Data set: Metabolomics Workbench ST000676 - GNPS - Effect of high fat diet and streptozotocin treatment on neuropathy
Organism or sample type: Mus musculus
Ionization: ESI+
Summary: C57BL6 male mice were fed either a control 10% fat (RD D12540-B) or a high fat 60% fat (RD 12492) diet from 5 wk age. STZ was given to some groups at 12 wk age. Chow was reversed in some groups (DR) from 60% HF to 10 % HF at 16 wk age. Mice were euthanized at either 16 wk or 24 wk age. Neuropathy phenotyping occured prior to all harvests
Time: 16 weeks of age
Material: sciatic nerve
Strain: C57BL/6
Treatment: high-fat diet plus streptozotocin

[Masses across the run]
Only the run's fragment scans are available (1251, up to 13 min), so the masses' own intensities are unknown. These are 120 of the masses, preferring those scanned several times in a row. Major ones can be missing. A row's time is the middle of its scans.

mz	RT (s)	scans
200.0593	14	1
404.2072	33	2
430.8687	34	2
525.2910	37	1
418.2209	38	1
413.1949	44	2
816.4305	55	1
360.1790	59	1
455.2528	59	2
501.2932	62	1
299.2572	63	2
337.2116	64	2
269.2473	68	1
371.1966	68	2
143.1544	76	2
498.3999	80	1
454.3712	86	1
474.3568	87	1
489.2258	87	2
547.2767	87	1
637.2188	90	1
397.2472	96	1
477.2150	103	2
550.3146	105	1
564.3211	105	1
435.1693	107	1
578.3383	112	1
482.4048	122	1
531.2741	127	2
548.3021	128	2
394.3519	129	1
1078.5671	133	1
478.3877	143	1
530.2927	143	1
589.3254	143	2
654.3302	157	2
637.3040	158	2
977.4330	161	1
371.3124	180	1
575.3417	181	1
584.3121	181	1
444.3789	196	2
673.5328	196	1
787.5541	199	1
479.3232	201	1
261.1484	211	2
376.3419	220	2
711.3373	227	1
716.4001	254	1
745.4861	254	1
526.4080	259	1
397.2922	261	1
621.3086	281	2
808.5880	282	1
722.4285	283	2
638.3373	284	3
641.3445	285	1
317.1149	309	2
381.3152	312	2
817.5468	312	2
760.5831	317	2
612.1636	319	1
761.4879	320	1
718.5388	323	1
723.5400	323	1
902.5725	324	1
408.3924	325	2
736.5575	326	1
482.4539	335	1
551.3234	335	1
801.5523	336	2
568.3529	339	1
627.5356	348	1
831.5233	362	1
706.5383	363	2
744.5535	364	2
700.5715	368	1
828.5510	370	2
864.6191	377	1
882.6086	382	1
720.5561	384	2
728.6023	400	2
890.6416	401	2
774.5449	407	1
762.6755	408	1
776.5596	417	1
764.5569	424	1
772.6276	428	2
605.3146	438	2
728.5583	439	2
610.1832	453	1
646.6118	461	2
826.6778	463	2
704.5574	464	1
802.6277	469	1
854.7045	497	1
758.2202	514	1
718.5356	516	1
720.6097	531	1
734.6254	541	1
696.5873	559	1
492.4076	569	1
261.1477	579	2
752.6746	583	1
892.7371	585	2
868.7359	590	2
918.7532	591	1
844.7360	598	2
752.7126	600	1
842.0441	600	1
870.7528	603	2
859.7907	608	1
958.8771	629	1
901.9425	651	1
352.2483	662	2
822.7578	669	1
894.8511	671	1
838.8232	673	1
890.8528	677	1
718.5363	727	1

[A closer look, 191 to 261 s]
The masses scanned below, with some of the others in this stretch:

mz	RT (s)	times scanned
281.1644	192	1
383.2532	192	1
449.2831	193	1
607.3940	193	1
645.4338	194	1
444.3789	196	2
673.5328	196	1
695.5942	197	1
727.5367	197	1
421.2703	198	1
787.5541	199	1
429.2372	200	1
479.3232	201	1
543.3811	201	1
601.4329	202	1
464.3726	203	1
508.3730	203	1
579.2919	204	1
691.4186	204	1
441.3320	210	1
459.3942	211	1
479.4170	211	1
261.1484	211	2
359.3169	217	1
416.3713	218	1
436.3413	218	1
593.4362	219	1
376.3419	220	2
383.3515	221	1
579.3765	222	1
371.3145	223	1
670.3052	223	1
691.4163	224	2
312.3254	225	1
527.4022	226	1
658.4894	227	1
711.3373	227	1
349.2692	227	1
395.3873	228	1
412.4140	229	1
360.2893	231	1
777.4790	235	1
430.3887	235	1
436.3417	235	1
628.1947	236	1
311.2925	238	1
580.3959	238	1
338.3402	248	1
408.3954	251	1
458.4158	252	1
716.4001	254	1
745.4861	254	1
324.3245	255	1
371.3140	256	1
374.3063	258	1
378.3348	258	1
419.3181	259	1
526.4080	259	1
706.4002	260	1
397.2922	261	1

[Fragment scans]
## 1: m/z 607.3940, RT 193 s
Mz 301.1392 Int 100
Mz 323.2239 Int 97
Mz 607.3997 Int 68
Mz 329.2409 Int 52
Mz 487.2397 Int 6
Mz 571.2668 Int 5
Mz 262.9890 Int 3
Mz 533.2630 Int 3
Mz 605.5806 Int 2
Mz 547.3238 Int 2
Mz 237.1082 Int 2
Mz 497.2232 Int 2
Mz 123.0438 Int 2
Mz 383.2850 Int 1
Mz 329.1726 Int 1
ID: Candidate ion formulas, none certain: C33H55N2O8+, score 0.12.

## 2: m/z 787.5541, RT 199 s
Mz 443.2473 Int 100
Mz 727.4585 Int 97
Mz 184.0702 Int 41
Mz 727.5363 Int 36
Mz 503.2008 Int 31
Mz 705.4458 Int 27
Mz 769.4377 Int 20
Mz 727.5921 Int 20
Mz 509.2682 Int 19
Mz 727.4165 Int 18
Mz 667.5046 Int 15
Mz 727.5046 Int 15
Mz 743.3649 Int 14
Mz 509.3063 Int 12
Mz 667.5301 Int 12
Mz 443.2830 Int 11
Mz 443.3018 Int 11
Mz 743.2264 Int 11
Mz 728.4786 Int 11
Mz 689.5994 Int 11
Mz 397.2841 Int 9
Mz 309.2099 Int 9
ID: Losses from the precursor: C3H9N to 728.4786, C2H4O2 to 727.5363.

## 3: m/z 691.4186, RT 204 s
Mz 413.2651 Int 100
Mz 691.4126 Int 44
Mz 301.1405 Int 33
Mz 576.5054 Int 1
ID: The ion is C40H60NaO8+. A better scan would help confirm this. Confidence 0.93.
Fragment ions: 691.4126: C40H60NaO8+ (precursor); 413.2651: C24H38NaO4+; 301.1405: C16H22NaO4+

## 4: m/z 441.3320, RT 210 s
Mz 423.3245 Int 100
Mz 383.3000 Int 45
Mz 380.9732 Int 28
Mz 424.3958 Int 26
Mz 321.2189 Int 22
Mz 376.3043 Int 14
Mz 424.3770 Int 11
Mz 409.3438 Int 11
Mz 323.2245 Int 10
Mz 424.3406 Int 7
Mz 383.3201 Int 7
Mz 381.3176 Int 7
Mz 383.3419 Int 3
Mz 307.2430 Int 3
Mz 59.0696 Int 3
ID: Candidate ion formulas, none certain: C24H45N2O5+, score 0.86. Top candidate: [M+H]+ of C24H44N2O5. Assuming C24H45N2O5+: assigned ions: 423.3245 C24H43N2O4+, 376.3043 C20H42NO5+.

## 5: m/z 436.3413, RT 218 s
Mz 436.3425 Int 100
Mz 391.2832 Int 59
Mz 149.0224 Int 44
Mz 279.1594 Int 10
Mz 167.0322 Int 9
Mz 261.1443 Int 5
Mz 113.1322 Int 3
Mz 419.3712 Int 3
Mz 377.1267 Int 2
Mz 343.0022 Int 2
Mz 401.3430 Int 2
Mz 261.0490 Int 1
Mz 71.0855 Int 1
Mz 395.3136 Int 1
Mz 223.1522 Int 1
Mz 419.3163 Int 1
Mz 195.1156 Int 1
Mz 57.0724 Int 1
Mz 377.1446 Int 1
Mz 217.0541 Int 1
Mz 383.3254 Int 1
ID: C26H46NO4+; most likely C26H42O4 as [M+NH4]+. No structure assigned. Confidence 0.94. Class: Benzene and substituted derivatives.
Fragment ions: 436.3425: C26H46NO4+ (precursor); 391.2832: C24H39O4+ (loss of C2H7N); 279.1594: C16H23O4+; 149.0224: C8H5O3+; 113.1322: C8H17+

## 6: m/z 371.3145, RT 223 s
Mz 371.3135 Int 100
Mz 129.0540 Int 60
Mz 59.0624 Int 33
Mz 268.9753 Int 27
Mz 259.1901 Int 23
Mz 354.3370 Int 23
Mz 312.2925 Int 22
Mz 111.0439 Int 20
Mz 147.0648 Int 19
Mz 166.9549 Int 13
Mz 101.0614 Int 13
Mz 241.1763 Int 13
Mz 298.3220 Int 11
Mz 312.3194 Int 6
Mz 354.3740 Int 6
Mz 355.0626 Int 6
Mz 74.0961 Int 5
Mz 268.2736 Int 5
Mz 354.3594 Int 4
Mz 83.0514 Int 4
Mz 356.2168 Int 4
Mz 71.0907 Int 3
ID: C22H43O4+; most likely C22H42O4 as [M+H]+. No structure assigned.

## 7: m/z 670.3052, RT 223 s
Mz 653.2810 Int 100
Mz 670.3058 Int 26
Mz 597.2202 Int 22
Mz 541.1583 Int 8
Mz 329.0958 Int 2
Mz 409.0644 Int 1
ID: Losses from the precursor: NH3 to 653.2810. Candidate ion formulas, none certain: C32H48NO14+, score 0.56. Top candidate: [M+NH4]+ of C32H44O14. Assuming C32H48NO14+: fragment formulas: 653.2810 C32H45O14+, 597.2202 C28H37O14+, 541.1583 C24H29O14+.

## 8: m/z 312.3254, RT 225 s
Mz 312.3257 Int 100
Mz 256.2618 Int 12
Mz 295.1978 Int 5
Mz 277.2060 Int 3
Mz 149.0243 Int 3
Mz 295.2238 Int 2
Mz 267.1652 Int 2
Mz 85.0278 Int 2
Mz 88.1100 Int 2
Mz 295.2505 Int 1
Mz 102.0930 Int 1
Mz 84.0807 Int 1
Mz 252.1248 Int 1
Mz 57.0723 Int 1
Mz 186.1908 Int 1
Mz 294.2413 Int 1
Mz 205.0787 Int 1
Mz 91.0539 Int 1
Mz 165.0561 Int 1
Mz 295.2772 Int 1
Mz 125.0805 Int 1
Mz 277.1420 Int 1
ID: Ion formula probably C20H42NO+. A better scan would help confirm this.

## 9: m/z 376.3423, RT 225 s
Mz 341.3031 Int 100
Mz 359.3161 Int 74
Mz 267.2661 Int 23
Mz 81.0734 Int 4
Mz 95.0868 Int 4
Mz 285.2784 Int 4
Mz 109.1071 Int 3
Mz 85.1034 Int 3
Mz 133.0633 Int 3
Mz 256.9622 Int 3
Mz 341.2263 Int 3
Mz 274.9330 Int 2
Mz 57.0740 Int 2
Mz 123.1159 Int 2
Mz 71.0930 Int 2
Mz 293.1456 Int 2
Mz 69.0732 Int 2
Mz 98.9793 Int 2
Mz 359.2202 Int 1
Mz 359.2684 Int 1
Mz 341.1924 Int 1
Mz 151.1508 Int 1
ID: C21H46NO4+; most likely C21H42O4 as [M+NH4]+. No structure assigned. Confidence 0.99. Class: Glycerolipids.
Fragment ions: 359.3161: C21H43O4+ (loss of NH3); 341.3031: C21H41O3+ (loss of H2O + NH3); 285.2784: C18H37O2+ (loss of C3H9NO2); 267.2661: C18H35O+

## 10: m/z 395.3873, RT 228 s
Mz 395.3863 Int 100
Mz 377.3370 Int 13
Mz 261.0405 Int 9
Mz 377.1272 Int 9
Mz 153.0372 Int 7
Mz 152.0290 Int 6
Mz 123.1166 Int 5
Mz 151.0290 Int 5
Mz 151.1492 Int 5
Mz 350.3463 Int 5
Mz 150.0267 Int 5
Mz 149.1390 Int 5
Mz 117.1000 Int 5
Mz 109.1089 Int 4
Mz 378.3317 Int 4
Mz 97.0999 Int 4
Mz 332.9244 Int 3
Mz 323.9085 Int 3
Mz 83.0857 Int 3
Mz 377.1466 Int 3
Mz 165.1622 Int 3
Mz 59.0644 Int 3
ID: Ion formula probably C26H51O2+. A better scan would help confirm this.

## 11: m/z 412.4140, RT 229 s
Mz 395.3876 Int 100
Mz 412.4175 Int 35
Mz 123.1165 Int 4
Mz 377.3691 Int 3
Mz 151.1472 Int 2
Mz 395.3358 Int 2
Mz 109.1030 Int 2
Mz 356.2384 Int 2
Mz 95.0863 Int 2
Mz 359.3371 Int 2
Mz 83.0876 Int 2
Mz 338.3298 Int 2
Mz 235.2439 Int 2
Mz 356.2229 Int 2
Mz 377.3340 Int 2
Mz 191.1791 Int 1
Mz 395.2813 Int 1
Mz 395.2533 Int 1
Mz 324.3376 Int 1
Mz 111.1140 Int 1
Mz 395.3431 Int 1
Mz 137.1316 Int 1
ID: Ion formula probably C26H54NO2+. Another ion of the same compound would help confirm this. Confidence 0.76.
Fragment ions: 412.4175: C26H54NO2+ (precursor); 395.3876: C26H51O2+ (loss of NH3)

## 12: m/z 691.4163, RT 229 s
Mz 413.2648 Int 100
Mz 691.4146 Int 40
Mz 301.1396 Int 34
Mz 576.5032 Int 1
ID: Ion formula probably C40H60NaO8+. Confidence 0.84.
Fragment ions: 691.4146: C40H60NaO8+ (precursor); 413.2648: C24H38NaO4+; 301.1396: C16H22NaO4+

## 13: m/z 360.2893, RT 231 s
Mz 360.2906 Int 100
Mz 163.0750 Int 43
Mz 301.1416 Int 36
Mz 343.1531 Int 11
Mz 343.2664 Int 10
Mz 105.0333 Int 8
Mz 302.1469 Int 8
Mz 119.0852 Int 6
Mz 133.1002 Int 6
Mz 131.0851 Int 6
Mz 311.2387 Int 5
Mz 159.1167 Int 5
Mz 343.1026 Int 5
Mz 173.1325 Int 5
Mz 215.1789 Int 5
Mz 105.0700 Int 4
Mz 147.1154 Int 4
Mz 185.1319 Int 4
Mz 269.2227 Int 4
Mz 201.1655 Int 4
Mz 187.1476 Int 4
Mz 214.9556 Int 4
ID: Ion formula probably C23H38NO2+. A better scan would help confirm this. Confidence 0.89.
Fragment ions: 360.2906: C23H38NO2+ (precursor); 311.2387: C22H31O+; 215.1789: C16H23+; 187.1476: C14H19+; 185.1319: C14H17+; 173.1325: C13H17+; 163.0750: C10H11O2+; 159.1167: C12H15+; 133.1002: C10H13+; 131.0851: C10H11+; 119.0852: C9H11+; 105.0700: C8H9+; 105.0333: C7H5O+

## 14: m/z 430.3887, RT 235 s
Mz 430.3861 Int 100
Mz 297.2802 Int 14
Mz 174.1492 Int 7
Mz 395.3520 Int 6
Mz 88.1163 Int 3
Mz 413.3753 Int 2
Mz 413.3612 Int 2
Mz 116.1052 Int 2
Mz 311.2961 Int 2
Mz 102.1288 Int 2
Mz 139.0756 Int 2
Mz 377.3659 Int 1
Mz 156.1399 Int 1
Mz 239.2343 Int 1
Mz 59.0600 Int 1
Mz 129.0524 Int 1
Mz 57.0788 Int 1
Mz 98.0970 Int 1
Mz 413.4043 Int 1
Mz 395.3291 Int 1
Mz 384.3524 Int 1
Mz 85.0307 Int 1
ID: Ion formula probably C25H52NO4+. Confidence 0.81.
Fragment ions: 430.3861: C25H52NO4+ (precursor); 413.3612: C25H49O4+ (loss of NH3); 395.3520: C25H47O3+ (loss of H2O + NH3); 311.2961: C20H39O2+; 297.2802: C19H37O2+; 174.1492: C9H20NO2+; 139.0756: C8H11O2+; 102.1288: C6H16N+; 98.0970: C6H12N+

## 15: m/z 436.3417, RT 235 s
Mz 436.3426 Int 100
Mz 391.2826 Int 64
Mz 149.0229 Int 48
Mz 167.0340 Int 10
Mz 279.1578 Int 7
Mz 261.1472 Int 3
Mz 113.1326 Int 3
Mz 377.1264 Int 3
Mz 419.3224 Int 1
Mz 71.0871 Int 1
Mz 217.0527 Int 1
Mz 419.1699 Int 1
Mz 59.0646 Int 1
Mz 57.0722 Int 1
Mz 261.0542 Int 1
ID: C26H46NO4+; most likely C26H42O4 as [M+NH4]+. No structure assigned. Confidence 0.94. Class: Benzene and substituted derivatives.
Fragment ions: 436.3426: C26H46NO4+ (precursor); 391.2826: C24H39O4+ (loss of C2H7N); 279.1578: C16H23O4+; 167.0340: C8H7O4+; 149.0229: C8H5O3+; 113.1326: C8H17+

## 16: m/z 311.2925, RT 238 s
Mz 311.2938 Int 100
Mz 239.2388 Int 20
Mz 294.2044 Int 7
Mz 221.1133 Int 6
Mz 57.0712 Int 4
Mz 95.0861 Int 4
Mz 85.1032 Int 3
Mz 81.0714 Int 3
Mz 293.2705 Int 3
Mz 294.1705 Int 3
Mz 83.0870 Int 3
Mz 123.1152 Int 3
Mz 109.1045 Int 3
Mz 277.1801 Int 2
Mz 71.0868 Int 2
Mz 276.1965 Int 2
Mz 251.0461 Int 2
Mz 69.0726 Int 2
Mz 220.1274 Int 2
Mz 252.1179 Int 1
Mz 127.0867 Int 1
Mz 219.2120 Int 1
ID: Ion formula probably C20H39O2+. A better scan would help confirm this.

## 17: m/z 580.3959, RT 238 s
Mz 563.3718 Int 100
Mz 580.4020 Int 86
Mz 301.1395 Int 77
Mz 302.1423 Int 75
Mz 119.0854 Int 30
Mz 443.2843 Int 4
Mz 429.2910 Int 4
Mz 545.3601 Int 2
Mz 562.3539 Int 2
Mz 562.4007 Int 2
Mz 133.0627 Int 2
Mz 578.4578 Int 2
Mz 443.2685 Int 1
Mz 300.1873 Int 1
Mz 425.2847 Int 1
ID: Losses from the precursor: NH3 to 563.3718. By mass alone: 119.0854 C9H11+.

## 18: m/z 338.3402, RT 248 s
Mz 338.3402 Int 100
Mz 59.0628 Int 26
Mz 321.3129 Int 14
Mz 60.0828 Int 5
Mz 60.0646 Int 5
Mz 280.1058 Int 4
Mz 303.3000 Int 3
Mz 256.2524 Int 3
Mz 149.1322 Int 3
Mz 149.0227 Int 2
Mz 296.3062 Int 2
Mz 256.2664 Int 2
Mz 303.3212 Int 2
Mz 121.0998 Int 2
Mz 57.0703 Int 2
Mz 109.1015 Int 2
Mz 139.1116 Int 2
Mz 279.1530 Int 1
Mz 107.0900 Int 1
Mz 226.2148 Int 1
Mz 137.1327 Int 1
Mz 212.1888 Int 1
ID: Ion formula probably C22H44NO+.

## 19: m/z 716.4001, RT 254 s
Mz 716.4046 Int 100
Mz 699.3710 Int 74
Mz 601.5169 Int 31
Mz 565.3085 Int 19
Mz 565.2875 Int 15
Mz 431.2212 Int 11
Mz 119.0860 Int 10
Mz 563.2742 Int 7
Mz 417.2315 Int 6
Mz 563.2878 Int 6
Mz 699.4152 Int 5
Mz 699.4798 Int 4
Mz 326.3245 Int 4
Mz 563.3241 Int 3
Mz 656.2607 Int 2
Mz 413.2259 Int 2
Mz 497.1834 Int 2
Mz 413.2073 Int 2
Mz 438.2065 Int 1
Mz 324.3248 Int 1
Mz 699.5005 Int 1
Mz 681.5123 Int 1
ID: Losses from the precursor: NH3 to 699.3710. By mass alone: 119.0860 C9H11+.

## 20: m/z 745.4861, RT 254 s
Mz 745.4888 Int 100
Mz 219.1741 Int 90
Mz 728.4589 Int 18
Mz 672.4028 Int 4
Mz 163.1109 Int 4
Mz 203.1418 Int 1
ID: Tentatively CC(C)(C)c1cc(Cn2c(=O)n(Cc3cc(C(C)(C)C)c(O)c(C(C)(C)C)c3)c(=O)n(Cc3cc(C(C)(C)C)c(O)c(C(C)(C)C)c3)c2=O)ccc1O (C44H61N3O6, [M+NH4]+). Confidence 0.67.
Structure candidates for C44H61N3O6 [M+NH4]+, most likely first: 67% CC(C)(C)c1cc(Cn2c(=O)n(Cc3cc(C(C)(C)C)c(O)c(C(C)(C)C)c3)c(=O)n(Cc3cc(C(C)(C)C)c(O)c(C(C)(C)C)c3)c2=O)ccc1O; 33% other
Fragment ions: 745.4888: C44H65N4O6+ (precursor); 728.4589: C44H62N3O6+ (loss of NH3); 672.4028: C40H54N3O6+ (loss of C4H11N); 219.1741: C15H23O+; 163.1109: C11H15O+

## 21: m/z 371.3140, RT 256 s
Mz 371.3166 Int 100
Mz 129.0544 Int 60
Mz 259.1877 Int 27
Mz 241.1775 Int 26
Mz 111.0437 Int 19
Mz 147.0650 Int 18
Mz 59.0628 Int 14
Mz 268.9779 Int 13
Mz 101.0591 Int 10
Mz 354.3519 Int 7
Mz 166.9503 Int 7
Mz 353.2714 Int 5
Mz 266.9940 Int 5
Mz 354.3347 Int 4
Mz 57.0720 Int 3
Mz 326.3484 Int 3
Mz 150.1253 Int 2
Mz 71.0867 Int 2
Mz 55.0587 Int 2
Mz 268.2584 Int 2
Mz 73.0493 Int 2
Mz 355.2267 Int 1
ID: The ion is C22H43O4+. A better scan would help confirm this. Confidence 0.97.
Fragment ions: 371.3166: C22H43O4+ (precursor); 147.0650: C6H11O4+; 129.0544: C6H9O3+; 111.0437: C6H7O2+; 101.0591: C5H9O2+

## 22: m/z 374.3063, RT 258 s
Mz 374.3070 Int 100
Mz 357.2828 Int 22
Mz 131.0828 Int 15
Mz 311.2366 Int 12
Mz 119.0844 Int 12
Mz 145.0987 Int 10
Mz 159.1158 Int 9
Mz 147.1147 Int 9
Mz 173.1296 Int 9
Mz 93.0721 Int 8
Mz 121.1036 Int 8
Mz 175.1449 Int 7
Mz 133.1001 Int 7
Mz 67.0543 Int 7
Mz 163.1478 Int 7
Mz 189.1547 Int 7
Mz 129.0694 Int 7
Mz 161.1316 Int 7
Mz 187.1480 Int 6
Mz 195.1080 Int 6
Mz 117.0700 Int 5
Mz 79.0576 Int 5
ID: The ion is C24H40NO2+. A better scan would help confirm this.

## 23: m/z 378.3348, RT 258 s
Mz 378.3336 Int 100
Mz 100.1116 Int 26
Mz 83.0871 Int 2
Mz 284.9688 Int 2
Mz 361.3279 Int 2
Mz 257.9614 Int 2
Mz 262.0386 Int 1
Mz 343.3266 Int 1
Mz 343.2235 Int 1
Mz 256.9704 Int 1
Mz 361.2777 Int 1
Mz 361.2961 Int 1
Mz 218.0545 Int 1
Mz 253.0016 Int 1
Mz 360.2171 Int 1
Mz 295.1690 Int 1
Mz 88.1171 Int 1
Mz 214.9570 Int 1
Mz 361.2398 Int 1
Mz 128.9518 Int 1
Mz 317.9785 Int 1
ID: [M+Na]+ of C22H45NO2; a weak lead is 3-hydroxyheptadecanoyl amylamine, CCCCCCCCCCCCCCC(O)CC(=O)NCCCCC or something close to it. Another ion of the same compound would help confirm this. Confidence 0.62.
Fragment ions: 378.3336: C22H45NNaO2+ (precursor); 100.1116: C6H14N+

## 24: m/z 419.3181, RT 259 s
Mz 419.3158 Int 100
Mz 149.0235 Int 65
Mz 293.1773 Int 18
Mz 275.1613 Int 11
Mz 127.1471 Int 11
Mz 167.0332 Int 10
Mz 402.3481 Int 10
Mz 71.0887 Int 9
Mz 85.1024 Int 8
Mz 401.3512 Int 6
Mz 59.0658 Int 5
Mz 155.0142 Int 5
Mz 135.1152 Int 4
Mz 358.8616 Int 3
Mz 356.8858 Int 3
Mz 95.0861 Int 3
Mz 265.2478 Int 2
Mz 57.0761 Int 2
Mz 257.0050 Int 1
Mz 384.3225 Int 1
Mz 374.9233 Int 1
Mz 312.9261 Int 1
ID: C26H43O4+; most likely C26H42O4 as [M+H]+. No structure assigned. Confidence 0.73. Class: Benzene and substituted derivatives. A better scan would help confirm this.
Structure candidates for C26H42O4 [M+H]+, most likely first: 11% Diisononyl phthalate, CC(C)CCCCCCOC(=O)c1ccccc1C(=O)OCCCCCCC(C)C; 10% 2-(15-methylheptadecoxycarbonyl)benzoic acid, CCC(C)CCCCCCCCCCCCCCOC(=O)c1ccccc1C(=O)O; 7% 2-(16-methylheptadecoxycarbonyl)benzoic acid, CC(C)CCCCCCCCCCCCCCCOC(=O)c1ccccc1C(=O)O; 5% bis(4,5-dimethylheptyl) benzene-1,2-dicarboxylate, CCC(C)C(C)CCCOC(=O)c1ccccc1C(=O)OCCCC(C)C(C)CC; 3% CCCCCCCCCCCCOC(=O)c1ccccc1C(=O)OC(C)C(C)(C)C; 64% other
Fragment ions: 419.3158: C26H43O4+ (precursor); 167.0332: C8H7O4+; 149.0235: C8H5O3+; 127.1471: C9H19+; 95.0861: C7H11+

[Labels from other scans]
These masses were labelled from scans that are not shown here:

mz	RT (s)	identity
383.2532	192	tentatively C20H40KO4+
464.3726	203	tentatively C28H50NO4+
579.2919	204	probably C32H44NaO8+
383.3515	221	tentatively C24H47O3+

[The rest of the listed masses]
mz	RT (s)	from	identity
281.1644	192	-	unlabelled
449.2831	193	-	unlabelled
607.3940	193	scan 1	unlabelled
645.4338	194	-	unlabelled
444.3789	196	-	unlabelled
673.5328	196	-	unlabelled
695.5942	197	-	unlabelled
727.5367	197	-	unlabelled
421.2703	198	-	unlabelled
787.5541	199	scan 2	unlabelled
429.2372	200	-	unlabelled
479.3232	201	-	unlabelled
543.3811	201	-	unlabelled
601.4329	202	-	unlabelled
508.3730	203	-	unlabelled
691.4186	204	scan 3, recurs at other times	probably C40H60NaO8+ (perhaps background, or a peak's tail)
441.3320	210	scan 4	unlabelled
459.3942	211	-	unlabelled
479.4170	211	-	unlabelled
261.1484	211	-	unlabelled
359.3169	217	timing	probably [M+H]+ of the molecule that gives 376.3419 (C21H42O4)
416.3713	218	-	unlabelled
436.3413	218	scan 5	probably C26H42O4 [M+NH4]+
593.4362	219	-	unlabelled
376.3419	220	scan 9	probably C21H42O4 [M+NH4]+
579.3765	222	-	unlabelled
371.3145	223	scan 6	probably C22H42O4 [M+H]+
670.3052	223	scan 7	unlabelled
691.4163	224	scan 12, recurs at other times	tentatively C40H60NaO8+ (perhaps background, or a peak's tail)
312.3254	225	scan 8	tentatively C20H42NO+
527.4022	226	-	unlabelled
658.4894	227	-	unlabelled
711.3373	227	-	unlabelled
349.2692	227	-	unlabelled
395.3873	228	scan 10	tentatively C26H51O2+
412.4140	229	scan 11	tentatively C26H54NO2+
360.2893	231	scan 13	tentatively C23H38NO2+
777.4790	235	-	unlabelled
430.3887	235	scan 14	tentatively C25H52NO4+
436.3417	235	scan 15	probably C26H42O4 [M+NH4]+
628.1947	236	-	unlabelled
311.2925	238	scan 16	tentatively C20H39O2+
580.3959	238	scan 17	unlabelled
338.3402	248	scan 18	tentatively C22H44NO+
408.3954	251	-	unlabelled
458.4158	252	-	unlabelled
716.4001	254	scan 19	unlabelled
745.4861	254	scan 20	tentatively CC(C)(C)c1cc(Cn2c(=O)n(Cc3cc(C(C)(C)C)c(O)c(C(C)(C)C)c3)c(=O)n(Cc3cc(C(C)(C)C)c(O)c(C(C)(C)C)c3)c2=O)ccc1O, C44H61N3O6 [M+NH4]+, usually a lab contaminant
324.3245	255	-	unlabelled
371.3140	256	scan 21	probably C22H43O4+
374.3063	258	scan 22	probably C24H40NO2+
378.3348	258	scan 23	tentatively 3-hydroxyheptadecanoyl amylamine or an isomer, C22H45NO2 [M+Na]+
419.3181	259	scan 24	probably C26H42O4 [M+H]+
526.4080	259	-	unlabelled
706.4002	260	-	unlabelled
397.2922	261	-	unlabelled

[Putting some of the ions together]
- At 220 s, 2 masses probably come from one molecule, C21H42O4: 376.3419 [M+NH4]+ and 359.3169 [M+H]+.